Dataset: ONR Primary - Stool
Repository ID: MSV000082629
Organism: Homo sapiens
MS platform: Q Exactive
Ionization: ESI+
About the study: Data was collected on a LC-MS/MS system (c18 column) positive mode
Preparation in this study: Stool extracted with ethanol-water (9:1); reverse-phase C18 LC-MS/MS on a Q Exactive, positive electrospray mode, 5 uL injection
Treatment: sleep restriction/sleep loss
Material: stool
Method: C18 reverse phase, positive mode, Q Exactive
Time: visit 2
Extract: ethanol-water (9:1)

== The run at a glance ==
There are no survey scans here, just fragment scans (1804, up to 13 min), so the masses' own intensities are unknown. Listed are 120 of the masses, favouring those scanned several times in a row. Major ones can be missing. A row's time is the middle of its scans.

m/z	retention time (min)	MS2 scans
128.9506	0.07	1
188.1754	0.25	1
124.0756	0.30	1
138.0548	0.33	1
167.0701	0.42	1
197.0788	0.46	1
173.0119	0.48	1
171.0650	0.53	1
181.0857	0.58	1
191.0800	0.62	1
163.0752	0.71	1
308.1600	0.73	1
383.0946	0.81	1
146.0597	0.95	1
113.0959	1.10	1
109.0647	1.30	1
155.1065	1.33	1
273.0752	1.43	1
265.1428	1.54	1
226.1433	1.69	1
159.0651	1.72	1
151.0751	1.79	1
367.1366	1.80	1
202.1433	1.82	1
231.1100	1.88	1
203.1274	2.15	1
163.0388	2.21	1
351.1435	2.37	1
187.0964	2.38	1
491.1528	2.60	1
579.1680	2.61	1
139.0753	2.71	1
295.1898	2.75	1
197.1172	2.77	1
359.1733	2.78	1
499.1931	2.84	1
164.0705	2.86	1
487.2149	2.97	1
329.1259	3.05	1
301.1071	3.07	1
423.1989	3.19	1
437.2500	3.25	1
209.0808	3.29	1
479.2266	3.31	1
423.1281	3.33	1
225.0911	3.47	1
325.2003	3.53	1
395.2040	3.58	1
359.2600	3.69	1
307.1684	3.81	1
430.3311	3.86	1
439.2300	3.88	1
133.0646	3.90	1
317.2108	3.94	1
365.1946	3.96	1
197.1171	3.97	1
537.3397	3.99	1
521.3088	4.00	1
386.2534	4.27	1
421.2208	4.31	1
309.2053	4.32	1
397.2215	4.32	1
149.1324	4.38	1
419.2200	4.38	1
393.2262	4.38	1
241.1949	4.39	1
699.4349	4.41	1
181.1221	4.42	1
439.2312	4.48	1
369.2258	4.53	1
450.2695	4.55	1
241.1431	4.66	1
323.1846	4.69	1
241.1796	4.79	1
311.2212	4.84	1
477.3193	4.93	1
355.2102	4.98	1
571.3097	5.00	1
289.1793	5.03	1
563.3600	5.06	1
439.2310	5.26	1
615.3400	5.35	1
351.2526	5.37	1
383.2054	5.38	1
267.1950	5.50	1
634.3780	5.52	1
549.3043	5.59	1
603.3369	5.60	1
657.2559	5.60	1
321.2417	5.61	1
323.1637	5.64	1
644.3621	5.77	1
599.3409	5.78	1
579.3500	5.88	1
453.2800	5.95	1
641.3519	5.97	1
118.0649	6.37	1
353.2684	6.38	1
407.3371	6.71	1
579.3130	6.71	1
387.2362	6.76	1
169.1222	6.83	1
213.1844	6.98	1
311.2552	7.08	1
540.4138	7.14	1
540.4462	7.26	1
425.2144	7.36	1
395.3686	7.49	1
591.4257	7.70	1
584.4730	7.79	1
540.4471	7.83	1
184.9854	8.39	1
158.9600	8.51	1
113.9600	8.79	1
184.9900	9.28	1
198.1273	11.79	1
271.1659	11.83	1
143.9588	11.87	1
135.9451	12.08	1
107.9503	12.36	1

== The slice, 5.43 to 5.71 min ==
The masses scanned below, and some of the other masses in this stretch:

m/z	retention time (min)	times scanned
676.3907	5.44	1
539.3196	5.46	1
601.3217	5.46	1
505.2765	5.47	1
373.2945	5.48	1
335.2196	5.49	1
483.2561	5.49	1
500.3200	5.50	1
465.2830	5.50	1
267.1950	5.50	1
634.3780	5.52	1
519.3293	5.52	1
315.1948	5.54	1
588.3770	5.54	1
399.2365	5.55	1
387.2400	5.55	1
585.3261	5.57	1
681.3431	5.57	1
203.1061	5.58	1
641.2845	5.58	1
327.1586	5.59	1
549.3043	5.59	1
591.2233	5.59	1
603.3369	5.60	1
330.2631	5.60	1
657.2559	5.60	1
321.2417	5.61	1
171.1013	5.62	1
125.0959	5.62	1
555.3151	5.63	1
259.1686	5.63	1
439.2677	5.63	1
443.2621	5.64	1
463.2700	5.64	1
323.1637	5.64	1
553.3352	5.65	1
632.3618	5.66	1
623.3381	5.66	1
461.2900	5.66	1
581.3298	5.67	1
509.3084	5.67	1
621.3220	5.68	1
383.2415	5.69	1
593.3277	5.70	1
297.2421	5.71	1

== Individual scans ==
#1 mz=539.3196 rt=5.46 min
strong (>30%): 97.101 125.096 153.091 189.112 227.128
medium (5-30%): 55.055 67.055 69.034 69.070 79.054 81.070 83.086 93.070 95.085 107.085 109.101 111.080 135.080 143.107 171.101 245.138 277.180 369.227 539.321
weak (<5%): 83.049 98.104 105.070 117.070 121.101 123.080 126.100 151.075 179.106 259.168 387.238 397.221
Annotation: Tentative composition C29H47O9+. This ion alone may not settle the call. Confidence 0.51.
Peaks: 539.321 C29H47O9+ (precursor); 397.221 C21H33O7+; 369.227 C20H33O6+; 277.180 C17H25O3+; 245.138 C12H21O5+; 227.128 C12H19O4+; 189.112 C9H17O4+; 171.101 C9H15O3+; 153.091 C9H13O2+; 143.107 C8H15O2+; 117.070 C9H9+; 111.080 C7H11O+; 109.101 C8H13+; 107.085 C8H11+; 97.101 C7H13+; 95.085 C7H11+; 93.070 C7H9+; 83.086 C6H11+; 83.049 C5H7O+; 81.070 C6H9+; 79.054 C6H7+; 69.070 C5H9+; 69.034 C4H5O+; 67.055 C5H7+; 55.055 C4H7+

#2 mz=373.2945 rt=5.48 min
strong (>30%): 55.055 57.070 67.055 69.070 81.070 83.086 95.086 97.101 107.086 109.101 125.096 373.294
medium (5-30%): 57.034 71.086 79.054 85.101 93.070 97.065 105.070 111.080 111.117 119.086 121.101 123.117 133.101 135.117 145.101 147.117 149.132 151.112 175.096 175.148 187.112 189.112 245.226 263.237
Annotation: A weak lead: MG 18:1;O, C21H40O5, [M+H]+. Confidence 0.55.
Peaks: 373.294 C21H41O5+ (precursor); 263.237 C18H31O+; 245.226 C18H29+; 189.112 C9H17O4+; 187.112 C13H15O+; 175.148 C13H19+; 175.096 C8H15O4+; 151.112 C10H15O+; 149.132 C11H17+; 147.117 C11H15+; 145.101 C11H13+; 135.117 C10H15+; 133.101 C10H13+; 123.117 C9H15+; 119.086 C9H11+; 111.117 C8H15+; 111.080 C7H11O+; 109.101 C8H13+; 107.086 C8H11+; 105.070 C8H9+; 97.101 C7H13+; 97.065 C6H9O+; 95.086 C7H11+; 93.070 C7H9+; 85.101 C6H13+; 83.086 C6H11+; 81.070 C6H9+; 79.054 C6H7+; 71.086 C5H11+; 69.070 C5H9+; 67.055 C5H7+; 57.070 C4H9+; 57.034 C3H5O+; 55.055 C4H7+

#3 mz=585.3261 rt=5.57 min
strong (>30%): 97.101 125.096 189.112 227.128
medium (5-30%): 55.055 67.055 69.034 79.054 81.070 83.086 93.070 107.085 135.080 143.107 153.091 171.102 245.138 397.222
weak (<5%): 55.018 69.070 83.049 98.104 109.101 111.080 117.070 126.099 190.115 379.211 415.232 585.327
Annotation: Tentative composition C30H49O11+.
Peaks: 585.327 C30H49O11+ (precursor); 397.222 C21H33O7+; 379.211 C21H31O6+; 245.138 C12H21O5+; 227.128 C12H19O4+; 189.112 C9H17O4+; 171.102 C9H15O3+; 153.091 C9H13O2+; 143.107 C8H15O2+; 109.101 C8H13+; 107.085 C8H11+; 97.101 C7H13+; 93.070 C7H9+; 83.086 C6H11+; 81.070 C6H9+; 79.054 C6H7+; 69.070 C5H9+; 69.034 C4H5O+; 67.055 C5H7+; 55.055 C4H7+

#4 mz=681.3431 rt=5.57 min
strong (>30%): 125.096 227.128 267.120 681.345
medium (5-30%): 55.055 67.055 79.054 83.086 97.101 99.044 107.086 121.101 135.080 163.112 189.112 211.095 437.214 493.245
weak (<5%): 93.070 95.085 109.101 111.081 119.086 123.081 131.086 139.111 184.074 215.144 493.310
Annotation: Tentative composition C33H54NaO13+. This ion alone may not settle the call. Confidence 0.63.
Peaks: 681.345 C33H54NaO13+ (precursor); 493.245 C26H37O9+; 437.214 C21H34NaO8+; 267.120 C12H20NaO5+; 227.128 C12H19O4+; 211.095 C9H16NaO4+; 189.112 C9H17O4+; 163.112 C11H15O+; 111.081 C7H11O+; 107.086 C8H11+; 99.044 C5H7O2+; 97.101 C7H13+; 95.085 C7H11+; 93.070 C7H9+; 83.086 C6H11+; 79.054 C6H7+; 67.055 C5H7+; 55.055 C4H7+

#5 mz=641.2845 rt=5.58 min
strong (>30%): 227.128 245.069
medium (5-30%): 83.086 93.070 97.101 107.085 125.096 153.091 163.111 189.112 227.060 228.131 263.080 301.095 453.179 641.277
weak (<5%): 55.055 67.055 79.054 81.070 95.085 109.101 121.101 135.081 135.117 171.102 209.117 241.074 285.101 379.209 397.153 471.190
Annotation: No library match. No formula scored well. Small ions: 153.091 C9H13O2+, 107.085 C8H11+, 97.101 C7H13+, 93.070 C7H9+, 83.086 C6H11+.

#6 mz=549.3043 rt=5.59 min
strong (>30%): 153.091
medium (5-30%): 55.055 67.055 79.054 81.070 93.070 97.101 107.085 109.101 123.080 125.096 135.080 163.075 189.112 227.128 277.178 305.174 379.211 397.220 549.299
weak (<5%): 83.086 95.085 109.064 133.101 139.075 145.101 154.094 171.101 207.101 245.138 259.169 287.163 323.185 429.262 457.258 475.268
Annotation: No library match. Ranked ion formulas (unconfirmed): C30H45O9+ 0.46. Small ions: 153.091 C9H13O2+, 109.101 C8H13+, 107.085 C8H11+, 97.101 C7H13+, 93.070 C7H9+, 81.070 C6H9+, 79.054 C6H7+, 67.055 C5H7+.

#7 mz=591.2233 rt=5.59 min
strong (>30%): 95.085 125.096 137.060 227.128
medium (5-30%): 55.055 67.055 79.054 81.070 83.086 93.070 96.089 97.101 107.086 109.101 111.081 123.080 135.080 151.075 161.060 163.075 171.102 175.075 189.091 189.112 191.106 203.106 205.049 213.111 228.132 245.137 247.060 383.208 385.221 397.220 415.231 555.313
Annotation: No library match. No formula scored well. Small ions: 171.102 C9H15O3+, 137.060 C8H9O2+, 111.081 C7H11O+, 109.101 C8H13+, 107.086 C8H11+, 97.101 C7H13+, 95.085 C7H11+, 93.070 C7H9+, 83.086 C6H11+, 81.070 C6H9+, 79.054 C6H7+, 67.055 C5H7+, 55.055 C4H7+.

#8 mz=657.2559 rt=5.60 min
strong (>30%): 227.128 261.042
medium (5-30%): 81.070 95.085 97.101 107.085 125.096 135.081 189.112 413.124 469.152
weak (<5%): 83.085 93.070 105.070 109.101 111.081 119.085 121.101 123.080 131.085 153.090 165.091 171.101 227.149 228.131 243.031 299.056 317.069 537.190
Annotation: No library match. No formula scored well. Small ions: 107.085 C8H11+, 97.101 C7H13+, 95.085 C7H11+, 81.070 C6H9+.

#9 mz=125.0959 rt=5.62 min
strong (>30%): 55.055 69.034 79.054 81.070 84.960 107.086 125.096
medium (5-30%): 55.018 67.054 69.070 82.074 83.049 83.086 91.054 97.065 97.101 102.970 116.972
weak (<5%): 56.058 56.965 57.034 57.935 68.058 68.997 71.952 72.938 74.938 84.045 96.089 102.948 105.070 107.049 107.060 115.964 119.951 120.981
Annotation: Composition C8H13O+; not identified further. Confidence 0.99.
Peaks: 107.086 C8H11+; 97.101 C7H13+; 97.065 C6H9O+; 91.054 C7H7+; 83.086 C6H11+; 83.049 C5H7O+; 81.070 C6H9+; 79.054 C6H7+; 69.070 C5H9+; 69.034 C4H5O+; 67.054 C5H7+; 57.034 C3H5O+; 55.055 C4H7+; 55.018 C3H3O+

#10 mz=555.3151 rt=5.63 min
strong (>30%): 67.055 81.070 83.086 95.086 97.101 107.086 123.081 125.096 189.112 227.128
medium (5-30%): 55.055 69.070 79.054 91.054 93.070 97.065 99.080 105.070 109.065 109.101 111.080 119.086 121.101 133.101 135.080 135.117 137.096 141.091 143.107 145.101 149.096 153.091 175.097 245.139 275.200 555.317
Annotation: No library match. Ranked ion formulas (unconfirmed): C29H47O10+ 0.77. Under C29H47O10+: assigned product ions: 275.200 C18H27O2+, 245.139 C12H21O5+, 227.128 C12H19O4+, 189.112 C9H17O4+, 175.097 C8H15O4+, 153.091 C9H13O2+, 149.096 C10H13O+, 145.101 C11H13+, 143.107 C8H15O2+, 141.091 C8H13O2+, 137.096 C9H13O+, 135.117 C10H15+, 133.101 C10H13+, 119.086 C9H11+, 111.080 C7H11O+, 109.101 C8H13+, 109.065 C7H9O+, 107.086 C8H11+, 105.070 C8H9+, 99.080 C6H11O+, 97.101 C7H13+, 97.065 C6H9O+, 95.086 C7H11+, 93.070 C7H9+, 91.054 C7H7+, 83.086 C6H11+, 81.070 C6H9+, 79.054 C6H7+, 69.070 C5H9+, 67.055 C5H7+, 55.055 C4H7+.

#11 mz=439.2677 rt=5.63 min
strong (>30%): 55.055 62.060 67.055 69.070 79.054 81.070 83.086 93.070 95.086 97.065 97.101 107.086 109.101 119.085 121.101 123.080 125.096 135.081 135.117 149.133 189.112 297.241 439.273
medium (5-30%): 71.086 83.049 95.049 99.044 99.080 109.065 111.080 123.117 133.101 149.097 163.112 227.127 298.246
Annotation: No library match. No formula scored well. Small ions: 163.112 C11H15O+, 149.133 C11H17+, 135.117 C10H15+, 133.101 C10H13+, 123.117 C9H15+, 119.085 C9H11+, 111.080 C7H11O+, 109.101 C8H13+, 109.065 C7H9O+, 107.086 C8H11+, 99.080 C6H11O+, 99.044 C5H7O2+, 97.101 C7H13+, 97.065 C6H9O+, 95.086 C7H11+, 95.049 C6H7O+, 93.070 C7H9+, 83.086 C6H11+, 83.049 C5H7O+, 81.070 C6H9+, 79.054 C6H7+, 71.086 C5H11+, 69.070 C5H9+, 67.055 C5H7+, 62.060 C2H8NO+, 55.055 C4H7+.

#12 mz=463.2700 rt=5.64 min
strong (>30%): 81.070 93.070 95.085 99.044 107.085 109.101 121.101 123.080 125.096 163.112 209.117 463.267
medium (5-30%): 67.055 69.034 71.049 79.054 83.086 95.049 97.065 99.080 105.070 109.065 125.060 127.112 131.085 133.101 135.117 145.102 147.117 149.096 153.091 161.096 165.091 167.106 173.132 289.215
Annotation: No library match. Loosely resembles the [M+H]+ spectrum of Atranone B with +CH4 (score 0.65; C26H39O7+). Ranked ion formulas (unconfirmed): C27H35N4O3+ 0.67. If right, neutral C27H34N4O3, [M+H]+. Under C27H35N4O3+: assigned product ions: 209.117 C12H17O3+, 173.132 C13H17+, 167.106 C10H15O2+, 165.091 C10H13O2+, 163.112 C11H15O+, 161.096 C11H13O+, 153.091 C9H13O2+, 149.096 C10H13O+, 147.117 C11H15+, 145.102 C11H13+, 135.117 C10H15+, 133.101 C10H13+, 131.085 C10H11+, 127.112 C8H15O+, 125.060 C7H9O2+, 109.101 C8H13+, 109.065 C7H9O+, 107.085 C8H11+, 105.070 C8H9+, 99.080 C6H11O+, 99.044 C5H7O2+, 97.065 C6H9O+, 95.085 C7H11+, 95.049 C6H7O+, 93.070 C7H9+, 83.086 C6H11+, 81.070 C6H9+, 79.054 C6H7+, 71.049 C4H7O+, 69.034 C4H5O+, 67.055 C5H7+.

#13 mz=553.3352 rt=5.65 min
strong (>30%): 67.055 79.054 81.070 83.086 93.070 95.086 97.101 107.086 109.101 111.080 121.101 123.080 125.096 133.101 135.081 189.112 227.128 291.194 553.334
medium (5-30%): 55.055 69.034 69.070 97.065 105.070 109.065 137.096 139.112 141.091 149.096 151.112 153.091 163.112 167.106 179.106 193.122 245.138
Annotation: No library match. Ranked ion formulas (unconfirmed): C30H49O9+ 0.21. Small ions: 163.112 C11H15O+, 151.112 C10H15O+, 149.096 C10H13O+, 141.091 C8H13O2+, 139.112 C9H15O+, 137.096 C9H13O+, 133.101 C10H13+, 111.080 C7H11O+, 109.101 C8H13+, 109.065 C7H9O+, 107.086 C8H11+, 105.070 C8H9+, 97.101 C7H13+, 97.065 C6H9O+, 95.086 C7H11+, 93.070 C7H9+, 83.086 C6H11+, 81.070 C6H9+, 79.054 C6H7+, 69.070 C5H9+, 69.034 C4H5O+, 67.055 C5H7+, 55.055 C4H7+.

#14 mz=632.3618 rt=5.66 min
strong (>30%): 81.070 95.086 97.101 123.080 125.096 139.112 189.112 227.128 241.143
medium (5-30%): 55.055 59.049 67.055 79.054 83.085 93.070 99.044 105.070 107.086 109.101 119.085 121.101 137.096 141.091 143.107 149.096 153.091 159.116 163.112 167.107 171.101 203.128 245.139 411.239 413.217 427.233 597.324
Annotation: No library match. Ranked ion formulas (unconfirmed): C31H54NO12+ 0.19. Small ions: 171.101 C9H15O3+, 163.112 C11H15O+, 159.116 C12H15+, 149.096 C10H13O+, 143.107 C8H15O2+, 141.091 C8H13O2+, 139.112 C9H15O+, 137.096 C9H13O+, 119.085 C9H11+, 109.101 C8H13+, 107.086 C8H11+, 105.070 C8H9+, 99.044 C5H7O2+, 97.101 C7H13+, 95.086 C7H11+, 93.070 C7H9+, 83.085 C6H11+, 81.070 C6H9+, 79.054 C6H7+, 59.049 C3H7O+.

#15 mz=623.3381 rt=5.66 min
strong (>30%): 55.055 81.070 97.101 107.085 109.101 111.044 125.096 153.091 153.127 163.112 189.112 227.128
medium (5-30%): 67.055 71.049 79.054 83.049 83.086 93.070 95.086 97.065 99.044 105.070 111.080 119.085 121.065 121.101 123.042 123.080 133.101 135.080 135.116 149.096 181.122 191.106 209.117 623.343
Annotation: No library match. Ranked ion formulas (unconfirmed): C28H51N2O13+ 0.33. Small ions: 163.112 C11H15O+, 153.127 C10H17O+, 153.091 C9H13O2+, 149.096 C10H13O+, 135.116 C10H15+, 133.101 C10H13+, 121.065 C8H9O+, 119.085 C9H11+, 111.080 C7H11O+, 111.044 C6H7O2+, 109.101 C8H13+, 107.085 C8H11+, 105.070 C8H9+, 99.044 C5H7O2+, 97.101 C7H13+, 97.065 C6H9O+, 95.086 C7H11+, 93.070 C7H9+, 83.086 C6H11+, 83.049 C5H7O+, 81.070 C6H9+, 79.054 C6H7+, 71.049 C4H7O+, 67.055 C5H7+.

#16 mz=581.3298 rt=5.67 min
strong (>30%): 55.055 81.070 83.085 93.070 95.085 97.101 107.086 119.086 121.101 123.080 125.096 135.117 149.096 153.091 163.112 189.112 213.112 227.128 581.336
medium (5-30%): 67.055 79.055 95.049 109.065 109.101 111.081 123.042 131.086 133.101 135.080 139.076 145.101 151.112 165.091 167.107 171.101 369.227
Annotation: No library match. Ranked ion formulas (unconfirmed): C31H49O10+ 0.24. Small ions: 171.101 C9H15O3+, 167.107 C10H15O2+, 163.112 C11H15O+, 153.091 C9H13O2+, 151.112 C10H15O+, 149.096 C10H13O+, 145.101 C11H13+, 139.076 C8H11O2+, 135.117 C10H15+, 133.101 C10H13+, 131.086 C10H11+, 119.086 C9H11+, 111.081 C7H11O+, 109.101 C8H13+, 109.065 C7H9O+, 107.086 C8H11+, 97.101 C7H13+, 95.085 C7H11+, 95.049 C6H7O+, 93.070 C7H9+, 83.085 C6H11+, 81.070 C6H9+, 79.055 C6H7+, 67.055 C5H7+, 55.055 C4H7+.

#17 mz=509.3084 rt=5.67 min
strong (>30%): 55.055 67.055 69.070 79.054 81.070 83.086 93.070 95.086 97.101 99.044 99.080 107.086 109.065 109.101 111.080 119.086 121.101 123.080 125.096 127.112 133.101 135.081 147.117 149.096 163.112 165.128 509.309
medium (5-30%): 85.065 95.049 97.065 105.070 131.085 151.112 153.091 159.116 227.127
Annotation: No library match. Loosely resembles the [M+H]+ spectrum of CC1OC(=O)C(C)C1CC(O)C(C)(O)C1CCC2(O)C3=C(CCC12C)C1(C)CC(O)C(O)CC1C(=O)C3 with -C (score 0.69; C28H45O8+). Ranked ion formulas (unconfirmed): C26H46NaO8+ 0.20. Small ions: 165.128 C11H17O+, 163.112 C11H15O+, 159.116 C12H15+, 151.112 C10H15O+, 149.096 C10H13O+, 147.117 C11H15+, 133.101 C10H13+, 131.085 C10H11+, 127.112 C8H15O+, 119.086 C9H11+, 111.080 C7H11O+, 109.101 C8H13+, 109.065 C7H9O+, 107.086 C8H11+, 105.070 C8H9+, 99.080 C6H11O+, 99.044 C5H7O2+, 97.101 C7H13+, 97.065 C6H9O+, 95.086 C7H11+, 95.049 C6H7O+, 93.070 C7H9+, 85.065 C5H9O+, 83.086 C6H11+, 81.070 C6H9+, 79.054 C6H7+, 69.070 C5H9+, 67.055 C5H7+, 55.055 C4H7+.

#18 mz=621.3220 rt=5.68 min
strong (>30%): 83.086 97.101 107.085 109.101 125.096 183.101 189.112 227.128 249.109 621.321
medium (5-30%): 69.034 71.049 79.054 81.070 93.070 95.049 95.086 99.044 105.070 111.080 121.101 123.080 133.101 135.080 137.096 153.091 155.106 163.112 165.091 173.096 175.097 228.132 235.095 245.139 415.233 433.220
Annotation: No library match. No formula scored well. Small ions: 163.112 C11H15O+, 155.106 C9H15O2+, 153.091 C9H13O2+, 137.096 C9H13O+, 133.101 C10H13+, 111.080 C7H11O+, 109.101 C8H13+, 107.085 C8H11+, 105.070 C8H9+, 99.044 C5H7O2+, 97.101 C7H13+, 95.086 C7H11+, 95.049 C6H7O+, 93.070 C7H9+, 83.086 C6H11+, 81.070 C6H9+, 79.054 C6H7+, 71.049 C4H7O+, 69.034 C4H5O+.

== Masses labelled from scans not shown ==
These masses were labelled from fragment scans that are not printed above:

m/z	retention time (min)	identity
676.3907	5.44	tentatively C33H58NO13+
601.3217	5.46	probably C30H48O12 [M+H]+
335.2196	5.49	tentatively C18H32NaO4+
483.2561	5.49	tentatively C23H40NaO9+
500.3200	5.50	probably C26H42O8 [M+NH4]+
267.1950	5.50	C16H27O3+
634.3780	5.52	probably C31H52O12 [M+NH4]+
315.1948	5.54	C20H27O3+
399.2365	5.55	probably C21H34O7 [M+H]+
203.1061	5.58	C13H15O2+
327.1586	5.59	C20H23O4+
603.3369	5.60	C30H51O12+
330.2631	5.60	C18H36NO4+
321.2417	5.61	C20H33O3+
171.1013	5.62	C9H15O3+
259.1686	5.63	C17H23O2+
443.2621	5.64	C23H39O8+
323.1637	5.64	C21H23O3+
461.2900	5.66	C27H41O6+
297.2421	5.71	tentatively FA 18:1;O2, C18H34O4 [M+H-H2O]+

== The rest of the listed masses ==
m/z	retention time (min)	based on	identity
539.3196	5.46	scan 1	tentatively C29H47O9+
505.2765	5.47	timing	probably [M+Na]+ of the molecule that gives 500.3200 (C26H42O8)
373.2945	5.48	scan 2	tentatively MG 18:1;O, C21H40O5 [M+H]+
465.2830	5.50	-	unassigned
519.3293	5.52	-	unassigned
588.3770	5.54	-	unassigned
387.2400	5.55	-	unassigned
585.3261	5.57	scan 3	tentatively C30H49O11+
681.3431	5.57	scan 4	tentatively C33H54NaO13+
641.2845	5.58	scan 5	unassigned
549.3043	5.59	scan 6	unassigned
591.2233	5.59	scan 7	unassigned
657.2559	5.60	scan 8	unassigned
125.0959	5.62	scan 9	C8H13O+
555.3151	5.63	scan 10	unassigned
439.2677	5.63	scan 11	unassigned
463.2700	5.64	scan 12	unassigned
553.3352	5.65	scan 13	unassigned
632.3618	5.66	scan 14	unassigned
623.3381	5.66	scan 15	unassigned
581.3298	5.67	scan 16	unassigned
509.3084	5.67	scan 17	unassigned
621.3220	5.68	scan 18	unassigned
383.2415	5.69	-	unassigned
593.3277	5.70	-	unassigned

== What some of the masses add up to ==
- At 5.50 min, 2 masses probably come from one molecule, C26H42O8: 500.3200 [M+NH4]+ and 505.2765 [M+Na]+.